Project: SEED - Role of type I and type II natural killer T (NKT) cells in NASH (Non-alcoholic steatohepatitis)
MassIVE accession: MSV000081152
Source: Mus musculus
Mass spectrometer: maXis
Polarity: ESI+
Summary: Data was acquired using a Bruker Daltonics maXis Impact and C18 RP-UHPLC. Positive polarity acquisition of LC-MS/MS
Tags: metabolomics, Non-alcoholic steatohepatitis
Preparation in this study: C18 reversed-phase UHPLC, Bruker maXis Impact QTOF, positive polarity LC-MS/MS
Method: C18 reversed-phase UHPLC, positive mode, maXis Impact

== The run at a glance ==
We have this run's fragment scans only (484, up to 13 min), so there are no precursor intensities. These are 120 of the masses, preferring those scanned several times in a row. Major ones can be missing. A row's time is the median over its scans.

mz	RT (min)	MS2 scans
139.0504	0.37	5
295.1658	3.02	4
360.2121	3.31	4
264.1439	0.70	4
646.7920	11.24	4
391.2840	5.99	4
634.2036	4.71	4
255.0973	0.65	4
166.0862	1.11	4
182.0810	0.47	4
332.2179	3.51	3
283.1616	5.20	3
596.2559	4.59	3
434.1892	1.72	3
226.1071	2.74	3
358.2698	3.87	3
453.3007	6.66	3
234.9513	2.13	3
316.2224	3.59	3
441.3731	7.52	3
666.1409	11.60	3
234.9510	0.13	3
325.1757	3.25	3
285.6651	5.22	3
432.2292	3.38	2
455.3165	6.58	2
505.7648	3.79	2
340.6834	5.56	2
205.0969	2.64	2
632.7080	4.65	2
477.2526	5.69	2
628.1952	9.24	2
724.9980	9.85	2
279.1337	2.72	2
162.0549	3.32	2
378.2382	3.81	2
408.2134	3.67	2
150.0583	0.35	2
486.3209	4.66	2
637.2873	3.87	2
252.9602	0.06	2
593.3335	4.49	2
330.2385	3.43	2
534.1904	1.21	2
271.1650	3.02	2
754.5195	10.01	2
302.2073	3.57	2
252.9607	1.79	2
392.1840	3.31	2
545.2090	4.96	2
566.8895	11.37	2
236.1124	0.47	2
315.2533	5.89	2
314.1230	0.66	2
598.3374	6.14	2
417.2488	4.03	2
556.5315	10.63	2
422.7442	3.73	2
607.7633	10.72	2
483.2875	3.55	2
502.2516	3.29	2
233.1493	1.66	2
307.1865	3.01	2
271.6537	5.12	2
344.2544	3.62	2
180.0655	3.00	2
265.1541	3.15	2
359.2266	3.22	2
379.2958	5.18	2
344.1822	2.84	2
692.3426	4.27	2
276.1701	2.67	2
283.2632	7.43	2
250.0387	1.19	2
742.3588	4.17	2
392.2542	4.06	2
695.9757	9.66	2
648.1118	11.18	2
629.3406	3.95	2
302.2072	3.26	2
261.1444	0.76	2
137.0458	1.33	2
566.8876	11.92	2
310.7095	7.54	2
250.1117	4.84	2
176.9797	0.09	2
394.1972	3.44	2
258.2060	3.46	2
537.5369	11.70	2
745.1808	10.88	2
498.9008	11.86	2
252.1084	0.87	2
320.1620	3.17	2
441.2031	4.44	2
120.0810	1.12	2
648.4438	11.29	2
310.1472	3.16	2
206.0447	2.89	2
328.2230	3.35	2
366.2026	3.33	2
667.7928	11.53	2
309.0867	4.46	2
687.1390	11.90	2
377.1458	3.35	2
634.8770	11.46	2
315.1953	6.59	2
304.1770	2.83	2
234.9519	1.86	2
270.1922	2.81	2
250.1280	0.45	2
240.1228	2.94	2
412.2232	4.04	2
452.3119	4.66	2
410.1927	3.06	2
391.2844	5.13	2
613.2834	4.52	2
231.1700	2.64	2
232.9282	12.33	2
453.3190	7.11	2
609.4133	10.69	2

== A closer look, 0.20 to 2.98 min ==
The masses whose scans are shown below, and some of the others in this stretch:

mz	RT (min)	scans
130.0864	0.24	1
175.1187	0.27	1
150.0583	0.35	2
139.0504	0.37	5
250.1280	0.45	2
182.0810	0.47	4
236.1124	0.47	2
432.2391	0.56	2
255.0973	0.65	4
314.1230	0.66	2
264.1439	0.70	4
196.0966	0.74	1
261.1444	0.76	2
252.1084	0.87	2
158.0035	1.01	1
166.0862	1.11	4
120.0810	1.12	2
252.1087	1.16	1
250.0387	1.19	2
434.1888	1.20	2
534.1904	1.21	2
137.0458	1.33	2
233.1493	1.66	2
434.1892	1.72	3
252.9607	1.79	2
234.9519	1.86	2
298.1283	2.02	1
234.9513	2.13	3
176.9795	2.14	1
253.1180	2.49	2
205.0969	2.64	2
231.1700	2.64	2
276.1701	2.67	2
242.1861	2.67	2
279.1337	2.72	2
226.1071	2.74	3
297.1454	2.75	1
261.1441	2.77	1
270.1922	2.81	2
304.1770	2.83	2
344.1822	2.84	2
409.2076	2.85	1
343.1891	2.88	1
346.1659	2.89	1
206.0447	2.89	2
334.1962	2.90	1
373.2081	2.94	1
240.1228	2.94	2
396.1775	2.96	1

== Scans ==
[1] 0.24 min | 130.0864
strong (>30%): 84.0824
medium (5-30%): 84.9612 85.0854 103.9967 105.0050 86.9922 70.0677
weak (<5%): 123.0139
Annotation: Tentative composition C6H12NO2+. This spectrum alone may not be enough to confirm it.

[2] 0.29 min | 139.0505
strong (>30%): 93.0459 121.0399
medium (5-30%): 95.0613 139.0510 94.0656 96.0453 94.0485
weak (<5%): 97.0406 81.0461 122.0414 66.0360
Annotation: The precursor loses H2O (water) to 121.0399, CO2 (carbon dioxide) to 95.0613. [M+H]+ of Urocanic acid (C6H6N2O2); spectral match. O=C(O)C=Cc1c[nH]cn1

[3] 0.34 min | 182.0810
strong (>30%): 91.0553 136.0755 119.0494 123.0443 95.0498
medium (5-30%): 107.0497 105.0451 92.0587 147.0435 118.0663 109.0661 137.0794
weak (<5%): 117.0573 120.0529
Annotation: C9H11NO3, seen as [M+H]+. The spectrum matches Tyrosine, c1(O)ccc(CC(N)C(=O)O)cc1 (MSI level 2).

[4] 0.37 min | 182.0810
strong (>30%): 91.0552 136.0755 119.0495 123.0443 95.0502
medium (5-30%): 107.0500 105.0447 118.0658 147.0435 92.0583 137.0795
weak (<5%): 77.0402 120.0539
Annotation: The precursor loses CH2O2 (formic acid (or H2O + CO)) to 136.0755. Characteristic ions: 136.0755 tyrosine immonium, 91.0552 benzyl/tropylium. [M+H]+, C9H11NO3, NC(Cc1ccc(O)cc1)C(=O)O, Tyrosine [level 2]

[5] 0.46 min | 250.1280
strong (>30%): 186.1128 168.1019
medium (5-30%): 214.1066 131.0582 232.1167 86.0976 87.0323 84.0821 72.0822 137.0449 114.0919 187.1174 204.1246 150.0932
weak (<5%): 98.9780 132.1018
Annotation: Likely formula C10H19NO6 ([M+H]+, ion C10H20NO6+).
Possible structures for C10H19NO6 [M+H]+ (probability): CC(C)C(NCC(=O)C(O)C(O)CO)C(=O)O 0.10; CC(C)C(NCC1(O)OCC(O)C1O)C(=O)O (in silico) 0.06; CC(C)C(NC(C=O)C(O)C(O)CO)C(=O)O (in silico) 0.03; not listed 0.81

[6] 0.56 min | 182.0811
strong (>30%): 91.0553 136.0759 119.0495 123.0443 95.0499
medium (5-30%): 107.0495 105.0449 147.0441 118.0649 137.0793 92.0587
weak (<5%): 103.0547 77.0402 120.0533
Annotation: The precursor loses CH2O2 (formic acid (or H2O + CO)) to 136.0759. Diagnostic: 136.0759 tyrosine immonium, 91.0553 benzyl/tropylium. [M+H]+ of Tyrosine (C9H11NO3); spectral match. c1cc(CC(N)C(=O)O)ccc1O

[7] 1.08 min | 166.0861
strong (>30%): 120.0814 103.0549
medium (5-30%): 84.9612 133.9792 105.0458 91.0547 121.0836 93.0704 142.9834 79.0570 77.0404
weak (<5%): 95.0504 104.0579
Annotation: Peaks explained: 103.0549 C8H7+, 93.0704 C7H9+, 91.0547 C7H7+. Phenylalanine, NC(Cc1ccccc1)C(=O)O; C9H11NO2, [M+H]+. No standard was run.
Possible structures for C9H11NO2 [M+H]+ (probability): Phenylalanine, NC(Cc1ccccc1)C(=O)O 0.91; not listed 0.09

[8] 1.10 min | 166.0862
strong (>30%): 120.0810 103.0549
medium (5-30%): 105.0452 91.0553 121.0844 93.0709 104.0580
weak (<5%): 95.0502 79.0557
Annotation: Fragment formulas: 103.0549 C8H7+, 93.0709 C7H9+, 91.0553 C7H7+. Neutral formula C9H11NO2 ([M+H]+); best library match Phenylalanine, SMILES NC(Cc1ccccc1)C(=O)O.

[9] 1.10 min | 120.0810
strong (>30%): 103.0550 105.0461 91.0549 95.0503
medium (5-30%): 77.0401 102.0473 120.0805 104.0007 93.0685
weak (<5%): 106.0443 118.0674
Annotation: Composition C8H10N+; not identified further. Possibly formed in the source.

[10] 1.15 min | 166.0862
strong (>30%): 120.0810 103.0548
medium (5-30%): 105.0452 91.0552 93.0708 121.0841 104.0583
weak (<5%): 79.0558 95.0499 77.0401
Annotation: Fragment formulas: 103.0548 C8H7+, 95.0499 C6H7O+, 93.0708 C7H9+, 91.0552 C7H7+. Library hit: Phenylalanine; C9H11NO2; [M+H]+; c1cccc(CC(N)C(=O)O)c1.

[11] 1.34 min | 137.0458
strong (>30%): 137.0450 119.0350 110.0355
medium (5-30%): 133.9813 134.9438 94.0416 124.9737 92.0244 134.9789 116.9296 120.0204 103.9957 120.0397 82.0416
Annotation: Losses from the precursor: NH3 to 120.0204, H2O to 119.0350, HCN to 110.0355, CH3NO to 92.0244. Assigned ions: 119.0350 C5H3N4+, 110.0355 C4H4N3O+, 92.0244 C4H2N3+. [M+H]+ of C5H4N4O; a weak lead is Hypoxanthine, Oc1ncnc2nc[nH]c12 or something close to it. Likely class: Imidazopyrimidines.
Possible structures for C5H4N4O [M+H]+ (probability): Hypoxanthine, Oc1ncnc2nc[nH]c12 0.38; Allopurinol, Oc1ncnc2n[nH]cc12 0.12; 3,4-dihydroimidazo[4,5-b]pyrazin-5-one, O=c1cnc2nc[nH]c2[nH]1 0.03; not listed 0.47

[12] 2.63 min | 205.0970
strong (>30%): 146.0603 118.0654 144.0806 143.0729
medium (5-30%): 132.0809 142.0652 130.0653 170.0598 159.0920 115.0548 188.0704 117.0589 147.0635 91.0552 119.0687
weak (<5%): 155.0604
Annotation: Fragment formulas: 146.0603 C9H8NO+, 144.0806 C10H10N+, 118.0654 C8H8N+. C11H12N2O2, seen as [M+H]+. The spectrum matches Tryptophan, NC(Cc1c[nH]c2ccccc12)C(=O)O (MSI level 2).

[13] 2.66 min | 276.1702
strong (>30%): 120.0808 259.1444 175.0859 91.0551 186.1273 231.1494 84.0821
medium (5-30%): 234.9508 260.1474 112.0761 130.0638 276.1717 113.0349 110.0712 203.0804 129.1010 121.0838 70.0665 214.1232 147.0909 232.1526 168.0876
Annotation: Peaks explained: 259.1444 C15H19N2O2+, 175.0859 C10H11N2O+. Composition C15H22N3O2+; not identified further.
Possible structures for C15H21N3O2 [M+H]+ (probability): 3-(4-aminobutyl)-6-benzylpiperazine-2,5-dione, NCCCCC1NC(=O)C(Cc2ccccc2)NC1=O 0.41; not listed 0.59

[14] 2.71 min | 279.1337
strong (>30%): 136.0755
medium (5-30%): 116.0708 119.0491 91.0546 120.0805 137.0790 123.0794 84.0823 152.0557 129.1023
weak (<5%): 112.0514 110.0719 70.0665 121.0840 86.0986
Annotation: Fragments: 136.0755 C8H10NO+, 119.0491 C8H7O+, 116.0708 C5H10NO2+, 91.0546 C7H7+. Formula C14H18N2O4, ion [M+H]+. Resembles tyrosyl-proline (c1(CC(N)C(=O)N2CCCC2C(=O)O)ccc(O)cc1) but not peak for peak; possibly an isomer.

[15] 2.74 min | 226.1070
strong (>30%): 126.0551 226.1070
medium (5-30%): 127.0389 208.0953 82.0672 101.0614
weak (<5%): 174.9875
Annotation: Fragment formulas: 127.0389 C6H7O3+, 126.0551 C6H8NO2+. Likely formula C11H15NO4 ([M+H]+, ion C11H16NO4+).
Possible structures for C11H15NO4 [M+H]+ (probability): 5-(3-hydroxy-2-methyl-4-oxo-1-pyridinyl)pentanoic acid, Cc1c(O)c(=O)ccn1CCCCC(=O)O 0.22; not listed 0.78

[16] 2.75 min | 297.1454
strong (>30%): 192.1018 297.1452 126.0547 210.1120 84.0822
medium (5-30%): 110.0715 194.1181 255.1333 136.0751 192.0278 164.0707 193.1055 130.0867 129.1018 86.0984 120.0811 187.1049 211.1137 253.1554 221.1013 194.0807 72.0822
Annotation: By mass alone: 130.0867 C6H12NO2+, 110.0715 C5H8N3+. Commonly read as 110.0715 (histidine immonium), though other structures fit. Candidate ion formulas, none certain: C14H21N2O5+, score 0.13.

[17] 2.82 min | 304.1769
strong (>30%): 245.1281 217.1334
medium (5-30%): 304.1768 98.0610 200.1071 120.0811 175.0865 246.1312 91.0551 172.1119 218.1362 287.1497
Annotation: Peaks explained: 245.1281 C14H17N2O2+, 217.1334 C13H17N2O+. [M+H]+ of C15H21N5O2; probably N=C(N)NCCCC1NC(=O)C(Cc2ccccc2)NC1=O or a near isomer.

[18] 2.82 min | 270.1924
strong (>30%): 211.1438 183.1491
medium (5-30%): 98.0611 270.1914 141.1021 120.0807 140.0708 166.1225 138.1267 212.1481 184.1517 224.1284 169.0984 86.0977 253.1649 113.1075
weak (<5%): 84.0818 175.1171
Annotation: Fragments: 211.1438 C11H19N2O2+, 183.1491 C10H19N2O+, 166.1225 C10H16NO+, 141.1021 C7H13N2O+, 140.0708 C7H10NO2+, 98.0611 C5H8NO+. Likely formula C12H23N5O2 ([M+H]+, ion C12H24N5O2+). Likely class: Carboxylic acids and derivatives.
Possible structures for C12H23N5O2 [M+H]+ (probability): cyclo(L-Leu-Arg), CC(C)CC1NC(=O)C(CCCNC(=N)N)NC1=O 0.44; CCC(C)C1NC(=O)C(CCCNC(=N)N)NC1=O (in silico) 0.07; not listed 0.49

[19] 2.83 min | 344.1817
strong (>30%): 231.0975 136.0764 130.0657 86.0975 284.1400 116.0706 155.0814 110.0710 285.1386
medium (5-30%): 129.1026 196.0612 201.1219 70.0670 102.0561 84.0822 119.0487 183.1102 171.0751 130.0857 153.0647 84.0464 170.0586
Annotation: Tentative composition C15H26N3O6+. This ion alone may not settle the call.

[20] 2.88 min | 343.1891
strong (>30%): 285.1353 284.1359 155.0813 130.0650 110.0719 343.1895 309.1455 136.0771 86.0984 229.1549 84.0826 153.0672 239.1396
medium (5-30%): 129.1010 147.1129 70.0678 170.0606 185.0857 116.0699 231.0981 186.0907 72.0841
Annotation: By mass alone: 147.1129 C6H15N2O2+, 130.0650 C9H8N+. Commonly read as 130.0650 (indole methylene), though other structures fit.

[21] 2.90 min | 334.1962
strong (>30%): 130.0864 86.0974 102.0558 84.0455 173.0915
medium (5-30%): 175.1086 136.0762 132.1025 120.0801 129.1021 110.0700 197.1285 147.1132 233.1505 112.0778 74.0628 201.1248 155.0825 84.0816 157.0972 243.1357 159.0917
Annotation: By mass alone: 173.0915 C7H13N2O3+, 136.0762 C8H10NO+, 132.1025 C6H14NO2+, 130.0864 C6H12NO2+, 102.0558 C4H8NO2+. Commonly read as 136.0762 (tyrosine immonium), though other structures fit.

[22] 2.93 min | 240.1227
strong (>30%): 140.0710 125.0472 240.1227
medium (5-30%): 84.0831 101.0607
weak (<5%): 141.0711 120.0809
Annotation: Fragment formulas: 140.0710 C7H10NO2+, 101.0607 C5H9O2+. Likely formula C12H17NO4 ([M+H]+, ion C12H18NO4+).

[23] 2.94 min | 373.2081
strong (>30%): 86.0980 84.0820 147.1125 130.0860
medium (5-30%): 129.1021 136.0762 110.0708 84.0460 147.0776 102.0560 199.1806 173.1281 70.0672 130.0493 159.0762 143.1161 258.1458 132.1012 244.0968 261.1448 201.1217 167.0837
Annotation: Assigned ions: 147.1125 C6H15N2O2+, 130.0860 C6H12NO2+. Tentative composition C16H29N4O6+.

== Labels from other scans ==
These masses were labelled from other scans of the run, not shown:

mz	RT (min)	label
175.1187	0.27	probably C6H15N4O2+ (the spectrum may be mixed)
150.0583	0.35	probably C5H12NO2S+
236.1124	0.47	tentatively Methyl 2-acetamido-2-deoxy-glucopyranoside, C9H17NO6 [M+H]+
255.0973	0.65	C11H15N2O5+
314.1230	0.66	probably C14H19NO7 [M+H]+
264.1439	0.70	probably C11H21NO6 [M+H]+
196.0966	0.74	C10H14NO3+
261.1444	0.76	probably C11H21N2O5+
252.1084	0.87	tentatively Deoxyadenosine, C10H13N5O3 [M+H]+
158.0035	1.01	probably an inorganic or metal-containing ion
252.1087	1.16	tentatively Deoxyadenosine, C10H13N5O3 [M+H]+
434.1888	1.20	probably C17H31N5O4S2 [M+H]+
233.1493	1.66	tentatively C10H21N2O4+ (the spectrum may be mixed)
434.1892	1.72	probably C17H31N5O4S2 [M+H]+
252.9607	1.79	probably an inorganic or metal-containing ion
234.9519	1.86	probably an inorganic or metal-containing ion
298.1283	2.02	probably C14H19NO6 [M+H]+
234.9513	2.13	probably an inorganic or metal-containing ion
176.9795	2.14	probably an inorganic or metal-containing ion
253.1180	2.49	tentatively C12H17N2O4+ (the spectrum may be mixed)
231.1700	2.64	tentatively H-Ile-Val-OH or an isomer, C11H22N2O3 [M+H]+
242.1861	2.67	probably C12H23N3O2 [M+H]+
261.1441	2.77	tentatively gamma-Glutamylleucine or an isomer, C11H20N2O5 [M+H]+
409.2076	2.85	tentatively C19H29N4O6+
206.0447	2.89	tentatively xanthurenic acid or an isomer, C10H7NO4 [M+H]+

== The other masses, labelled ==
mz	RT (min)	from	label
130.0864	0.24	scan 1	tentatively C6H12NO2+
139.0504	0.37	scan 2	putatively Urocanic acid, C6H6N2O2 [M+H]+
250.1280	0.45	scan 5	probably C10H19NO6 [M+H]+
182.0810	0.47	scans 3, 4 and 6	putatively Tyrosine, C9H11NO3 [M+H]+
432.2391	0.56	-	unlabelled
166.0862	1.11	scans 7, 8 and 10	Phenylalanine, C9H11NO2 [M+H]+
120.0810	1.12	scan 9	probably C8H10N+
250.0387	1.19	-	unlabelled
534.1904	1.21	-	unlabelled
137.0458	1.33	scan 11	tentatively Hypoxanthine or an isomer, C5H4N4O [M+H]+
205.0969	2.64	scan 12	putatively Tryptophan, C11H12N2O2 [M+H]+
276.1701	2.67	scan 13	C15H22N3O2+
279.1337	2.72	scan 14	tentatively tyrosyl-proline or an isomer, C14H18N2O4 [M+H]+
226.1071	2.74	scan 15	probably C11H15NO4 [M+H]+
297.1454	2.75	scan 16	unlabelled
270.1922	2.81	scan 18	probably C12H23N5O2 [M+H]+
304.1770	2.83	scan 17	likely N=C(N)NCCCC1NC(=O)C(Cc2ccccc2)NC1=O or an isomer, C15H21N5O2 [M+H]+
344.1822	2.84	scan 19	tentatively C15H26N3O6+
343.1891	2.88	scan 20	unlabelled
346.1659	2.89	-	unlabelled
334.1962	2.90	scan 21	unlabelled
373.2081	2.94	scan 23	tentatively C16H29N4O6+
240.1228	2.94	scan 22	probably C12H17NO4 [M+H]+
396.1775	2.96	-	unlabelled